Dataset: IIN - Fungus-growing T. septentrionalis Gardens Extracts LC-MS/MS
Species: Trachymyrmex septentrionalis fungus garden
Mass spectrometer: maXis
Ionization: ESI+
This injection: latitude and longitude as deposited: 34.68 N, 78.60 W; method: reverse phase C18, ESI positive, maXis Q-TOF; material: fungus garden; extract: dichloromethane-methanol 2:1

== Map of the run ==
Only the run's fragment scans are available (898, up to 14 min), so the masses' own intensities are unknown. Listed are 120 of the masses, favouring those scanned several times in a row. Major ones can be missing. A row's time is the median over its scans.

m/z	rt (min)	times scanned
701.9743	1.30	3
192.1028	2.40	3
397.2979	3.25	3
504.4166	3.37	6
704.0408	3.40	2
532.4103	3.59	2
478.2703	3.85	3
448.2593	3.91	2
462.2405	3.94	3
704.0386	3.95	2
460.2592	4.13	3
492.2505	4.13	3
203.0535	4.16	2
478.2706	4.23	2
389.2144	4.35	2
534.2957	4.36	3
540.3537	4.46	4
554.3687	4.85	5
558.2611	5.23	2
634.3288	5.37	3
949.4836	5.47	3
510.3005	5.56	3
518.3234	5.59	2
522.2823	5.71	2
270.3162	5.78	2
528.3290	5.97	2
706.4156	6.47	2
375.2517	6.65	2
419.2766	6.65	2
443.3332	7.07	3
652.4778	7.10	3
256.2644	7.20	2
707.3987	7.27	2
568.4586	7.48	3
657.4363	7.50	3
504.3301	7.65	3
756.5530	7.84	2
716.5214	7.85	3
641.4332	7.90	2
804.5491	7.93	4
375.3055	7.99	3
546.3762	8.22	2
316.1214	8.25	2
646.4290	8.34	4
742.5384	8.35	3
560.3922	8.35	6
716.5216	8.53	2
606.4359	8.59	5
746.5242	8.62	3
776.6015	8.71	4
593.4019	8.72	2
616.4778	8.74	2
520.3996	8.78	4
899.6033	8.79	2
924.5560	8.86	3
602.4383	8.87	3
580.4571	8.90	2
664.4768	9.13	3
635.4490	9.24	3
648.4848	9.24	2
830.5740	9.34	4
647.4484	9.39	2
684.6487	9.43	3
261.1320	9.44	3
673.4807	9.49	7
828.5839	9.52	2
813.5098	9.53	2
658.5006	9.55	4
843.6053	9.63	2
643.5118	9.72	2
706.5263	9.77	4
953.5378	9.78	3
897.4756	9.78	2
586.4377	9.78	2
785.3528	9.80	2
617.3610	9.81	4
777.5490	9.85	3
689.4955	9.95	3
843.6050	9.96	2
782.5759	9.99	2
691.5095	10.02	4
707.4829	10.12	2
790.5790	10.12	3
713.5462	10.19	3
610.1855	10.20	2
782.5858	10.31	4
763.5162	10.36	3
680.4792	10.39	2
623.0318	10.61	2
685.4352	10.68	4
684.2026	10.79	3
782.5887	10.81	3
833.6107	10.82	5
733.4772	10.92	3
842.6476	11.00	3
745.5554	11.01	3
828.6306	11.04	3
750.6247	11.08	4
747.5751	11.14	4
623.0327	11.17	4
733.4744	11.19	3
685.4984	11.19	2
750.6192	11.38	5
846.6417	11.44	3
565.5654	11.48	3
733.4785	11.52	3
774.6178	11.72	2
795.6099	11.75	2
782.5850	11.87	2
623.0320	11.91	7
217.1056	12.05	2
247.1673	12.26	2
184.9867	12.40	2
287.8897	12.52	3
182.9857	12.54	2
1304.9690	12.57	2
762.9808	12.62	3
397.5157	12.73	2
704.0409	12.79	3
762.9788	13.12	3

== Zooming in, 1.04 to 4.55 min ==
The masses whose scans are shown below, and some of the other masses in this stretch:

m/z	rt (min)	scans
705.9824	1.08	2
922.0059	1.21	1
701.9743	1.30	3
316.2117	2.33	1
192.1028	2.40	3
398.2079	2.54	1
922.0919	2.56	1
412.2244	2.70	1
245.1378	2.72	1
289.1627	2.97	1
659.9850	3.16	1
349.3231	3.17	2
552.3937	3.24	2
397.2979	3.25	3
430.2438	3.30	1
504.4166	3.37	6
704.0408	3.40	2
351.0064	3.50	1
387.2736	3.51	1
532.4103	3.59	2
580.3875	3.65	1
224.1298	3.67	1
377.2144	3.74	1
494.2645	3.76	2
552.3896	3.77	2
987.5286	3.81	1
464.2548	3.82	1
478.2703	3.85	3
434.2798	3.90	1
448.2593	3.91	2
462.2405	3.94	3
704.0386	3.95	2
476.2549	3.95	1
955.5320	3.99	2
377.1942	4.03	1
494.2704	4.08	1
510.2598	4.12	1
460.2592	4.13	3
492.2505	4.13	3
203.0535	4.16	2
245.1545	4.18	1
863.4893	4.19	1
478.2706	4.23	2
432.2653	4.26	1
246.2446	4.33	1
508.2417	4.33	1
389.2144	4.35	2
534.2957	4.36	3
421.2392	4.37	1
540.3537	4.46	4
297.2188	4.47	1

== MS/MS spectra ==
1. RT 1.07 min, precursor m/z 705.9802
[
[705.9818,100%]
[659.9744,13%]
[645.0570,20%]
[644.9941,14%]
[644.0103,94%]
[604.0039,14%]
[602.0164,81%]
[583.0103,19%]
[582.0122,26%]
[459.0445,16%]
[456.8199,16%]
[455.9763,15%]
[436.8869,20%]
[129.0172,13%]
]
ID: Mass differences fit CH2O2 to 659.9744.

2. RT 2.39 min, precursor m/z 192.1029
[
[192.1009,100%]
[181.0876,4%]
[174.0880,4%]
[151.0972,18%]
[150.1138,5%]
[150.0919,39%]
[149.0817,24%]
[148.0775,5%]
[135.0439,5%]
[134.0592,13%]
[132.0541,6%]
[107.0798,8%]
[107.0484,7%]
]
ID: Composition C11H14NO2+; not identified further. A better scan would help confirm this.

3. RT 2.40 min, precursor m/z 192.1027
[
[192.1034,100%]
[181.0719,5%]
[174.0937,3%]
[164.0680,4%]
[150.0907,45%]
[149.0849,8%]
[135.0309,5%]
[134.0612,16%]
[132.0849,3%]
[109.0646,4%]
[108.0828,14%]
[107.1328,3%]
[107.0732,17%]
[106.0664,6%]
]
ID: Composition C11H14NO2+; not identified further. Likely class: Pyridines and derivatives. A better scan would help confirm this.
Peak formulas, by exact mass:
- 192.1034 C11H14NO2+ precursor
- 150.0907 C9H12NO+ (loss of C2H2O)
- 134.0612 C8H8NO+ (loss of C3H6O)
- 109.0646 C7H9O+ (loss of C4H5NO)
- 106.0664 C7H8N+ (loss of C4H6O2)

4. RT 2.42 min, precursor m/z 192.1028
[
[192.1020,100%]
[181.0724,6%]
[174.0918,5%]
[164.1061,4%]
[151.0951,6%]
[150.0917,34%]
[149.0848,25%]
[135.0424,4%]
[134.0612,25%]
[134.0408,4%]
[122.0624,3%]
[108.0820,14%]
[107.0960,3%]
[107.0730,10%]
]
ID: Composition C11H14NO2+; not identified further. Likely class: Pyridines and derivatives.
Peak formulas, by exact mass:
- 192.1020 C11H14NO2+ precursor
- 174.0918 C11H12NO+ (loss of H2O)
- 164.1061 C10H14NO+ (loss of CO)
- 150.0917 C9H12NO+ (loss of C2H2O)
- 134.0612 C8H8NO+ (loss of C3H6O)
- 108.0820 C7H10N+ (loss of C4H4O2)

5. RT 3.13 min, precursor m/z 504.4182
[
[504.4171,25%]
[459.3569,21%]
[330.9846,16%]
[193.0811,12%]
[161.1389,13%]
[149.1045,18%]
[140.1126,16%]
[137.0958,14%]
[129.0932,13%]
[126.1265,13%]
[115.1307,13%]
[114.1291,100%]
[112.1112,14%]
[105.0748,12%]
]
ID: Fragments with one fitting formula: 161.1389 C6H17N4O+, 126.1265 C8H16N+, 112.1112 C7H14N+.

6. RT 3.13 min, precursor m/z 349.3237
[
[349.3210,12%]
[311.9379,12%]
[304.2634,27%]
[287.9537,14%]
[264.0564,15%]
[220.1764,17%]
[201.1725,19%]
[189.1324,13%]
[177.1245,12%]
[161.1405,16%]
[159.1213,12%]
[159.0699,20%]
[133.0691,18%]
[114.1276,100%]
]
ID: Fragments with one fitting formula: 114.1276 C7H16N+.

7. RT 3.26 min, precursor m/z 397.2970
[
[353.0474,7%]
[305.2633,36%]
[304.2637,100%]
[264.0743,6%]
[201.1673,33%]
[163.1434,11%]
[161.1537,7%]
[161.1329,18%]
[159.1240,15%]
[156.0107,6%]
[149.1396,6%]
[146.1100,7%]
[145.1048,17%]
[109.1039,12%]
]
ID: Fragments with one fitting formula: 163.1434 C7H19N2O2+, 161.1537 C9H21O2+, 161.1329 C12H17+, 149.1396 C5H17N4O+.

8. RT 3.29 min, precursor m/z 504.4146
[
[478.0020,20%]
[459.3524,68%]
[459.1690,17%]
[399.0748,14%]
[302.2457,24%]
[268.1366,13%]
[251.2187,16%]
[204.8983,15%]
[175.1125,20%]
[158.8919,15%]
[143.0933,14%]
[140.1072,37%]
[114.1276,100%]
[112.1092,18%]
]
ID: Best ion formula, uncertain: C30H54N3O3+.

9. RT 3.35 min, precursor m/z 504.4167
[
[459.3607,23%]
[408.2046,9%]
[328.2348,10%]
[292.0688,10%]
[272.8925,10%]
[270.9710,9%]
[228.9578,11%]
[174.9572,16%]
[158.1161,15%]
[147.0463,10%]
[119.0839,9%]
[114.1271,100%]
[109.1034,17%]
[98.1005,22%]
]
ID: Mass differences fit C2H7N to 459.3607. Fragments with one fitting formula: 114.1271 C7H16N+.

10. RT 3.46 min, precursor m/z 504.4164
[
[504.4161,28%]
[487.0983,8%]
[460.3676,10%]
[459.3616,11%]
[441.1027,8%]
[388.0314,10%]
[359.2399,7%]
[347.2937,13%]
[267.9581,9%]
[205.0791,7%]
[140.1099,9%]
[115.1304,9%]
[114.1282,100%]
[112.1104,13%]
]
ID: Mass differences fit C2H7N to 459.3616. Fragments with one fitting formula: 114.1282 C7H16N+.

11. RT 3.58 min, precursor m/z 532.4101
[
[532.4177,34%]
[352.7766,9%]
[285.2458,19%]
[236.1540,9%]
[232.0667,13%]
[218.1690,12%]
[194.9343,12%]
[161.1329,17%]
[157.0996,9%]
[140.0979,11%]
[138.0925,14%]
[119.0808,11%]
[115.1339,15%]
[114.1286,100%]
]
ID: Fragments with one fitting formula: 161.1329 C12H17+, 138.0925 C8H12NO+, 119.0808 C4H11N2O2+, 114.1286 C7H16N+.

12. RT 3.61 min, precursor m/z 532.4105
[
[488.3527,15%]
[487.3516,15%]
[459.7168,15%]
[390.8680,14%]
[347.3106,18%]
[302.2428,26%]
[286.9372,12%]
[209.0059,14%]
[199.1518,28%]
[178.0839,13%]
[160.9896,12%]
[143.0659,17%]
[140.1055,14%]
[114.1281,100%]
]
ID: Mass differences fit C2H7N to 487.3516. Fragments with one fitting formula: 114.1281 C7H16N+.

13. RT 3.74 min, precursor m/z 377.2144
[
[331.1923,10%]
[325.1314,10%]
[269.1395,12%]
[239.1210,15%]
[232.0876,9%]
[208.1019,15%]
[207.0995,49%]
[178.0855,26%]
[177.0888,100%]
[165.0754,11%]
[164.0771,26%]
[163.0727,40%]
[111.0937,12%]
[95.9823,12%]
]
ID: Likely COCN(CO)c1nc(N(COC)COC)nc(N(COC)COC)n1 (C14H28N6O6, [M+H]+).
Peak formulas, by exact mass:
- 207.0995 C8H11N6O+
- 178.0855 C10H12NO2+
- 177.0888 C7H9N6+
- 163.0727 C6H7N6+
Possible structures for C14H28N6O6 [M+H]+ (probability):
- 0.83 COCN(CO)c1nc(N(COC)COC)nc(N(COC)COC)n1
- 0.17 other

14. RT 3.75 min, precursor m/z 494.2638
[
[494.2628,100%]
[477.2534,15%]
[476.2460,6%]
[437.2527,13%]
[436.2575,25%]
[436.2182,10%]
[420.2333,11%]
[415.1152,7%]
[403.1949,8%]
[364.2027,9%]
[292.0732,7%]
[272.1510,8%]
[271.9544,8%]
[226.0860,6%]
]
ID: [M+H]+ of C28H35N3O5; best candidate, uncertain: Paraherquamide, CN1C(=O)C23CC4C1(CN2CCC3(C)O)CC1(C(O)=Nc2c1ccc1c2OC=CC(C)(C)O1)C4(C)C. Likely class: Azaspirodecane derivatives. A better scan would help confirm this.
Peak formulas, by exact mass:
- 494.2628 C28H36N3O5+ precursor
- 436.2575 C26H34N3O3+ (loss of C2H2O2)
- 226.0860 C14H12NO2+
Possible structures for C28H35N3O5 [M+H]+ (probability):
- 0.70 Paraherquamide, CN1C(=O)C23CC4C1(CN2CCC3(C)O)CC1(C(O)=Nc2c1ccc1c2OC=CC(C)(C)O1)C4(C)C
- 0.05 CN1C(=O)C23CCCCN2C(O)C12CC1(C(=O)Nc4c1ccc1c4OC=CC(C)(C)O1)C(C)(C)C2C3
- 0.03 CN1C(=O)C23CCCC(O)N2CC12CC1(C(=O)Nc4c1ccc1c4OC=CC(C)(C)O1)C(C)(C)C2C3
- 0.22 other

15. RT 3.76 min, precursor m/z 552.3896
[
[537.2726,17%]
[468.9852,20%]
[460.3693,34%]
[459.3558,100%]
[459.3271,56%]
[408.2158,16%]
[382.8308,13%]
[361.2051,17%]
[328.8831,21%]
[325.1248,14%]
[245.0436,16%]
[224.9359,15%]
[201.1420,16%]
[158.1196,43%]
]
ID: Best ion formula, uncertain: C31H54NO7+. Much of the strong signal is not assigned to this ion.

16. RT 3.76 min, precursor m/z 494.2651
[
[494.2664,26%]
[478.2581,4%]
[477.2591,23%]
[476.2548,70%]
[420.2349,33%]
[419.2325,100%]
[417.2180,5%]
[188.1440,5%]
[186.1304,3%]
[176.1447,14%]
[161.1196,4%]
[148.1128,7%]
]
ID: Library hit: Paraherquamide; C28H35N3O5; [M+H]+; CN1C(=O)C23CC4C1(CN2CCC3(C)O)CC1(C(=O)Nc2c1ccc1c2OC=CC(C)(C)O1)C4(C)C. Class: Azaspirodecane derivatives.
Peak formulas, by exact mass:
- 494.2664 C28H36N3O5+ precursor
- 476.2548 C28H34N3O4+ (loss of H2O)
- 419.2325 C26H31N2O3+ (loss of C2H5NO2)
- 417.2180 C26H29N2O3+ (loss of C2H7NO2)
- 188.1440 C13H18N+
- 176.1447 C12H18N+
- 148.1128 C10H14N+

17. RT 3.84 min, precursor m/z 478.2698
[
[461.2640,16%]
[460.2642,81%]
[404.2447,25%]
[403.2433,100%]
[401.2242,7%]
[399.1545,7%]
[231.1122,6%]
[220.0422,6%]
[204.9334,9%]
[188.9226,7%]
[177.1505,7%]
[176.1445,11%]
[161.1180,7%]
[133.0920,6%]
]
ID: C28H36N3O4+; most likely C28H35N3O4 as [M+H]+. No structure assigned.
Peak formulas, by exact mass:
- 401.2242 C26H29N2O2+ (loss of C2H7NO2)
- 231.1122 C13H15N2O2+
- 176.1445 C12H18N+
- 161.1180 C8H17O3+

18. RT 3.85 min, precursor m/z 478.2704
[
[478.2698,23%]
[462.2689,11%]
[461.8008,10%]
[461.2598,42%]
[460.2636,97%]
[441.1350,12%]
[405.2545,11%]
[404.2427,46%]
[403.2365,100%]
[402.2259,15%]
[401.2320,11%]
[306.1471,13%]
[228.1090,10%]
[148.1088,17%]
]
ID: C28H36N3O4+; most likely C28H35N3O4 as [M+H]+. No structure assigned.
Peak formulas, by exact mass:
- 478.2698 C28H36N3O4+ precursor
- 405.2545 C26H33N2O2+ (loss of C2H3NO2)
- 403.2365 C26H31N2O2+ (loss of C2H5NO2)
- 148.1088 C5H14N3O2+

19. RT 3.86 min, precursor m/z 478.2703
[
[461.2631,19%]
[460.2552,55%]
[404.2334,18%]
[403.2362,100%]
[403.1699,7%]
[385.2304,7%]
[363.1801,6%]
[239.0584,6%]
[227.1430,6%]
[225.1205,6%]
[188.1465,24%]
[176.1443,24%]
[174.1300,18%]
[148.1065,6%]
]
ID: C28H36N3O4+; most likely C28H35N3O4 as [M+H]+. No structure assigned.
Peak formulas, by exact mass:
- 460.2552 C28H34N3O3+ (loss of H2O)
- 404.2334 C25H30N3O2+ (loss of C3H6O2)
- 403.2362 C26H31N2O2+ (loss of C2H5NO2)
- 385.2304 C26H29N2O+ (loss of C2H7NO3)
- 227.1430 C16H19O+
- 176.1443 C12H18N+

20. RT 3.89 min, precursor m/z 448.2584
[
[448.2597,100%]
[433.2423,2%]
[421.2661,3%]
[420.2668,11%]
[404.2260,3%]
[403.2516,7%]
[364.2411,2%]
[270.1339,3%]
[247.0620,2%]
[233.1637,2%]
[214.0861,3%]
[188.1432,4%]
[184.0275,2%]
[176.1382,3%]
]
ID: Formula candidates: C27H34N3O3+, score 0.19.

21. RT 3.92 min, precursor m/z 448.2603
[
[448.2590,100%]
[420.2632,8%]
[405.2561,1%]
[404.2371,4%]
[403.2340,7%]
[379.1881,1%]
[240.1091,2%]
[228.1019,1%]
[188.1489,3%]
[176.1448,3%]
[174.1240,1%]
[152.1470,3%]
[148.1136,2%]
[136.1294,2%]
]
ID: Mass differences fit CO to 420.2632, HNCO to 405.2561.

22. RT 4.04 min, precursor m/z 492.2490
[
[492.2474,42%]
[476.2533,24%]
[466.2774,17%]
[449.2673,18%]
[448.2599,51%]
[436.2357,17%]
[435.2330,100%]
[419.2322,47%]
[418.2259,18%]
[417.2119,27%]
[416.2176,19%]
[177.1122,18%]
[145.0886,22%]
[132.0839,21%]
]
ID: Mass differences fit CO2 to 448.2599.

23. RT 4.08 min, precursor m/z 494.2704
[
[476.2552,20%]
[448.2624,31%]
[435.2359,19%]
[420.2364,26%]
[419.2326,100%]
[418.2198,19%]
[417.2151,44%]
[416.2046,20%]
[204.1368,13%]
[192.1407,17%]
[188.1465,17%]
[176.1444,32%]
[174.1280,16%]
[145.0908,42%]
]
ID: Mass differences fit CH2O2 to 448.2624. Fragments with one fitting formula: 174.1280 C12H16N+.

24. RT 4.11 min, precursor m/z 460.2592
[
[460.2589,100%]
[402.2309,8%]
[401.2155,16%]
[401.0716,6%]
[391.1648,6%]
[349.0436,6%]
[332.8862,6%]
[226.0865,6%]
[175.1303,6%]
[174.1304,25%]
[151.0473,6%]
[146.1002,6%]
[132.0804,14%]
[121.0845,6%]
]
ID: Fragments with one fitting formula: 132.0804 C9H10N+, 121.0845 C5H13O3+.

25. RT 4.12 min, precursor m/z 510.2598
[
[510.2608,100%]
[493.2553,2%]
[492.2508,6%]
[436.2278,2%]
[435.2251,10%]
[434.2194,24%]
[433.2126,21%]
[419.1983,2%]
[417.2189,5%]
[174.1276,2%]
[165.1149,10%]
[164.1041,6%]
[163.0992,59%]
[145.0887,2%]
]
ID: Mass differences fit H2O to 492.2508. Formula candidates: C26H41NO7P+, score 0.62; C28H36N3O6+, score 0.11. The first would be C26H40NO7P as [M+H]+. If C26H41NO7P+: peaks explained: 492.2508 C26H39NO6P+, 433.2126 C24H34O5P+, 417.2189 C24H34O4P+.

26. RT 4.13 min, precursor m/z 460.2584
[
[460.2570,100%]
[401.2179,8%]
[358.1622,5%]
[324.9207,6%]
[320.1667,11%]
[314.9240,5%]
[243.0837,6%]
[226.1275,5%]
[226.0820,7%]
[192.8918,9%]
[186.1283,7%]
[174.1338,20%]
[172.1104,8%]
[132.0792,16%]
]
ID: Fragments with one fitting formula: 174.1338 C6H16N5O+.

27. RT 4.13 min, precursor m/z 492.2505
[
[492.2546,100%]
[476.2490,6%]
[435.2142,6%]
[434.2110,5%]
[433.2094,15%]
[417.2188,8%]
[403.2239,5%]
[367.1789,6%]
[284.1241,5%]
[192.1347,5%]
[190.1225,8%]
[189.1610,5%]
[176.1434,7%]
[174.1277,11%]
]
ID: Mass differences fit C2H5NO2 to 417.2188. Fragments with one fitting formula: 174.1277 C12H16N+.

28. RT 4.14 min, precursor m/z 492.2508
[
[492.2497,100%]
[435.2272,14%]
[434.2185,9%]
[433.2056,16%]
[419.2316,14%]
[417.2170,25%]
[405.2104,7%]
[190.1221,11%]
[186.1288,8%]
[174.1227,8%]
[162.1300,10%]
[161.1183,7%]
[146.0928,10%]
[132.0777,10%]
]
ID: Mass differences fit C2H5NO2 to 417.2170.

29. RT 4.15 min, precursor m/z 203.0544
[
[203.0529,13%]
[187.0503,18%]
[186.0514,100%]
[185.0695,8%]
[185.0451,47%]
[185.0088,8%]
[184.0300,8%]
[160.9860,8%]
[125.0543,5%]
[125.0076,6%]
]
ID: Mass differences fit H2O to 185.0451. Formula candidates: C8H11O6+, score 0.93. The first would be C8H10O6 as [M+H]+.

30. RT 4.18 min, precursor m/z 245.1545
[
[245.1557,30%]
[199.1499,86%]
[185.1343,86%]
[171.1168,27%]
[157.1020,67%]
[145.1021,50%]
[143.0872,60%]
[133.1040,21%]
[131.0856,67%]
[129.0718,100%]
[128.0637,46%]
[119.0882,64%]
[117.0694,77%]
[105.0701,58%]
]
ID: Composition C16H21O2+; not identified further.

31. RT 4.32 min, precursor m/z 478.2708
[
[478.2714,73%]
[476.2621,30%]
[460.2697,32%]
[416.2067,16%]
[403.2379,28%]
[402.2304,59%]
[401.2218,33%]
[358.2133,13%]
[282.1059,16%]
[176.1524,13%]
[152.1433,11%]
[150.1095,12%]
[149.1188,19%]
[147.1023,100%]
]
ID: Mass differences fit C2H5NO2 to 403.2379. Fragments with one fitting formula: 152.1433 C10H18N+.

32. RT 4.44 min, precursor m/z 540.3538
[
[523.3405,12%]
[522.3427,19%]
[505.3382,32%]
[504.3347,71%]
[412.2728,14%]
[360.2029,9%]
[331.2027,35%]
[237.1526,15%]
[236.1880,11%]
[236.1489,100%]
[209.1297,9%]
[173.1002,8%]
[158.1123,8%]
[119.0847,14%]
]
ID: Best ion formula, uncertain: C29H50NO8+.
Peak formulas, by exact mass:
- 522.3427 C29H48NO7+ (loss of H2O)
- 504.3347 C29H46NO6+ (loss of 2 H2O)
- 360.2029 C17H30NO7+
- 236.1489 C10H22NO5+
- 119.0847 C9H11+

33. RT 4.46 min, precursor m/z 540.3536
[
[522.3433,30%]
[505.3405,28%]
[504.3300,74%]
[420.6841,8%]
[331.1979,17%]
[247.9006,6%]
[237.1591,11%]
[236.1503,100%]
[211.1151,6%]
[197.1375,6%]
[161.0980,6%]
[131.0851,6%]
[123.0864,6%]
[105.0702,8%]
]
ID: Best ion formula, uncertain: C29H50NO8+.
Peak formulas, by exact mass:
- 522.3433 C29H48NO7+ (loss of H2O)
- 504.3300 C29H46NO6+ (loss of 2 H2O)
- 236.1503 C10H22NO5+
- 131.0851 C10H11+
- 105.0702 C8H9+

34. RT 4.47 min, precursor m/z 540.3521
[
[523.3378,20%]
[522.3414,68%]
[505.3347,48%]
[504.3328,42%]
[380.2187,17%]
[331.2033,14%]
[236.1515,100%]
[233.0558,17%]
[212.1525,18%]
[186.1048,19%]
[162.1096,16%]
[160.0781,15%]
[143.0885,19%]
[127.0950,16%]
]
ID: Best ion formula, uncertain: C29H50NO8+. Much of the strong signal is not assigned to this ion.

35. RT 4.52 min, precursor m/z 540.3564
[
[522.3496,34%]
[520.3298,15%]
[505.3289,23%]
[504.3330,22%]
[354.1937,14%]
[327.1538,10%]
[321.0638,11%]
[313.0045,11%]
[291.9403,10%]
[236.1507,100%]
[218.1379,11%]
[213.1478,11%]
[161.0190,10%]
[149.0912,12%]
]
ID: Mass differences fit 2 H2O to 504.3330. Fragments with one fitting formula: 149.0912 C5H13N2O3+.

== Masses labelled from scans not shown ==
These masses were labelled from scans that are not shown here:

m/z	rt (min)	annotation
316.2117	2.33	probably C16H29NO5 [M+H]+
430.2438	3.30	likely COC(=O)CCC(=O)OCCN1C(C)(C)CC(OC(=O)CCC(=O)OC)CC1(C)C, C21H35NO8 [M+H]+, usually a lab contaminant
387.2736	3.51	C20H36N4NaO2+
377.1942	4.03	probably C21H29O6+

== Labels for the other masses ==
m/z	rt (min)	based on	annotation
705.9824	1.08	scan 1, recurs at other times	unlabelled (perhaps background, or a peak's tail)
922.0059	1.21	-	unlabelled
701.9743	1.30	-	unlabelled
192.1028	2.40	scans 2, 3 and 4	probably C11H14NO2+
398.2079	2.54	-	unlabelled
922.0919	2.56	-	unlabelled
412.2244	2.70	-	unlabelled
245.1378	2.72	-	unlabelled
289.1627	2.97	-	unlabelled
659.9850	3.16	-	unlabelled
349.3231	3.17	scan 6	unlabelled
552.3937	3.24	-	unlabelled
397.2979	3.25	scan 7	unlabelled
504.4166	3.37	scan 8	tentatively C30H54N3O3+
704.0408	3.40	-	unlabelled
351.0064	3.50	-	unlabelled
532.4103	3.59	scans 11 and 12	unlabelled
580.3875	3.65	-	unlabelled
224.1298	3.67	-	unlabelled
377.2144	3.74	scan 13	likely COCN(CO)c1nc(N(COC)COC)nc(N(COC)COC)n1, C14H28N6O6 [M+H]+, usually a lab contaminant
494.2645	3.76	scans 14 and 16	putatively Paraherquamide, C28H35N3O5 [M+H]+
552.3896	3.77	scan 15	tentatively C31H54NO7+ (the spectrum may be mixed)
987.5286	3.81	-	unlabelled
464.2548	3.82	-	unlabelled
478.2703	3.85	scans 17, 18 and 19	probably C28H35N3O4 [M+H]+
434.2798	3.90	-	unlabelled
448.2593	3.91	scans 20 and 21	unlabelled
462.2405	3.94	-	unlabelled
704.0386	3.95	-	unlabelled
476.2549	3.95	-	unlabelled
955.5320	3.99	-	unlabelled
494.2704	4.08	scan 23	unlabelled
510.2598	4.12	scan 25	unlabelled
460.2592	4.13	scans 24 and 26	unlabelled
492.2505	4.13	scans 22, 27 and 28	unlabelled
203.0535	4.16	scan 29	unlabelled
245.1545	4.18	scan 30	probably C16H21O2+
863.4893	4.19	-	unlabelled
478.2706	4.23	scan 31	unlabelled
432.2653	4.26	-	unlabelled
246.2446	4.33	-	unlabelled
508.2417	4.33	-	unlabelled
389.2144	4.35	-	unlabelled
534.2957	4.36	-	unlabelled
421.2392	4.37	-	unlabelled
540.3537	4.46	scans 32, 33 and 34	tentatively C29H50NO8+
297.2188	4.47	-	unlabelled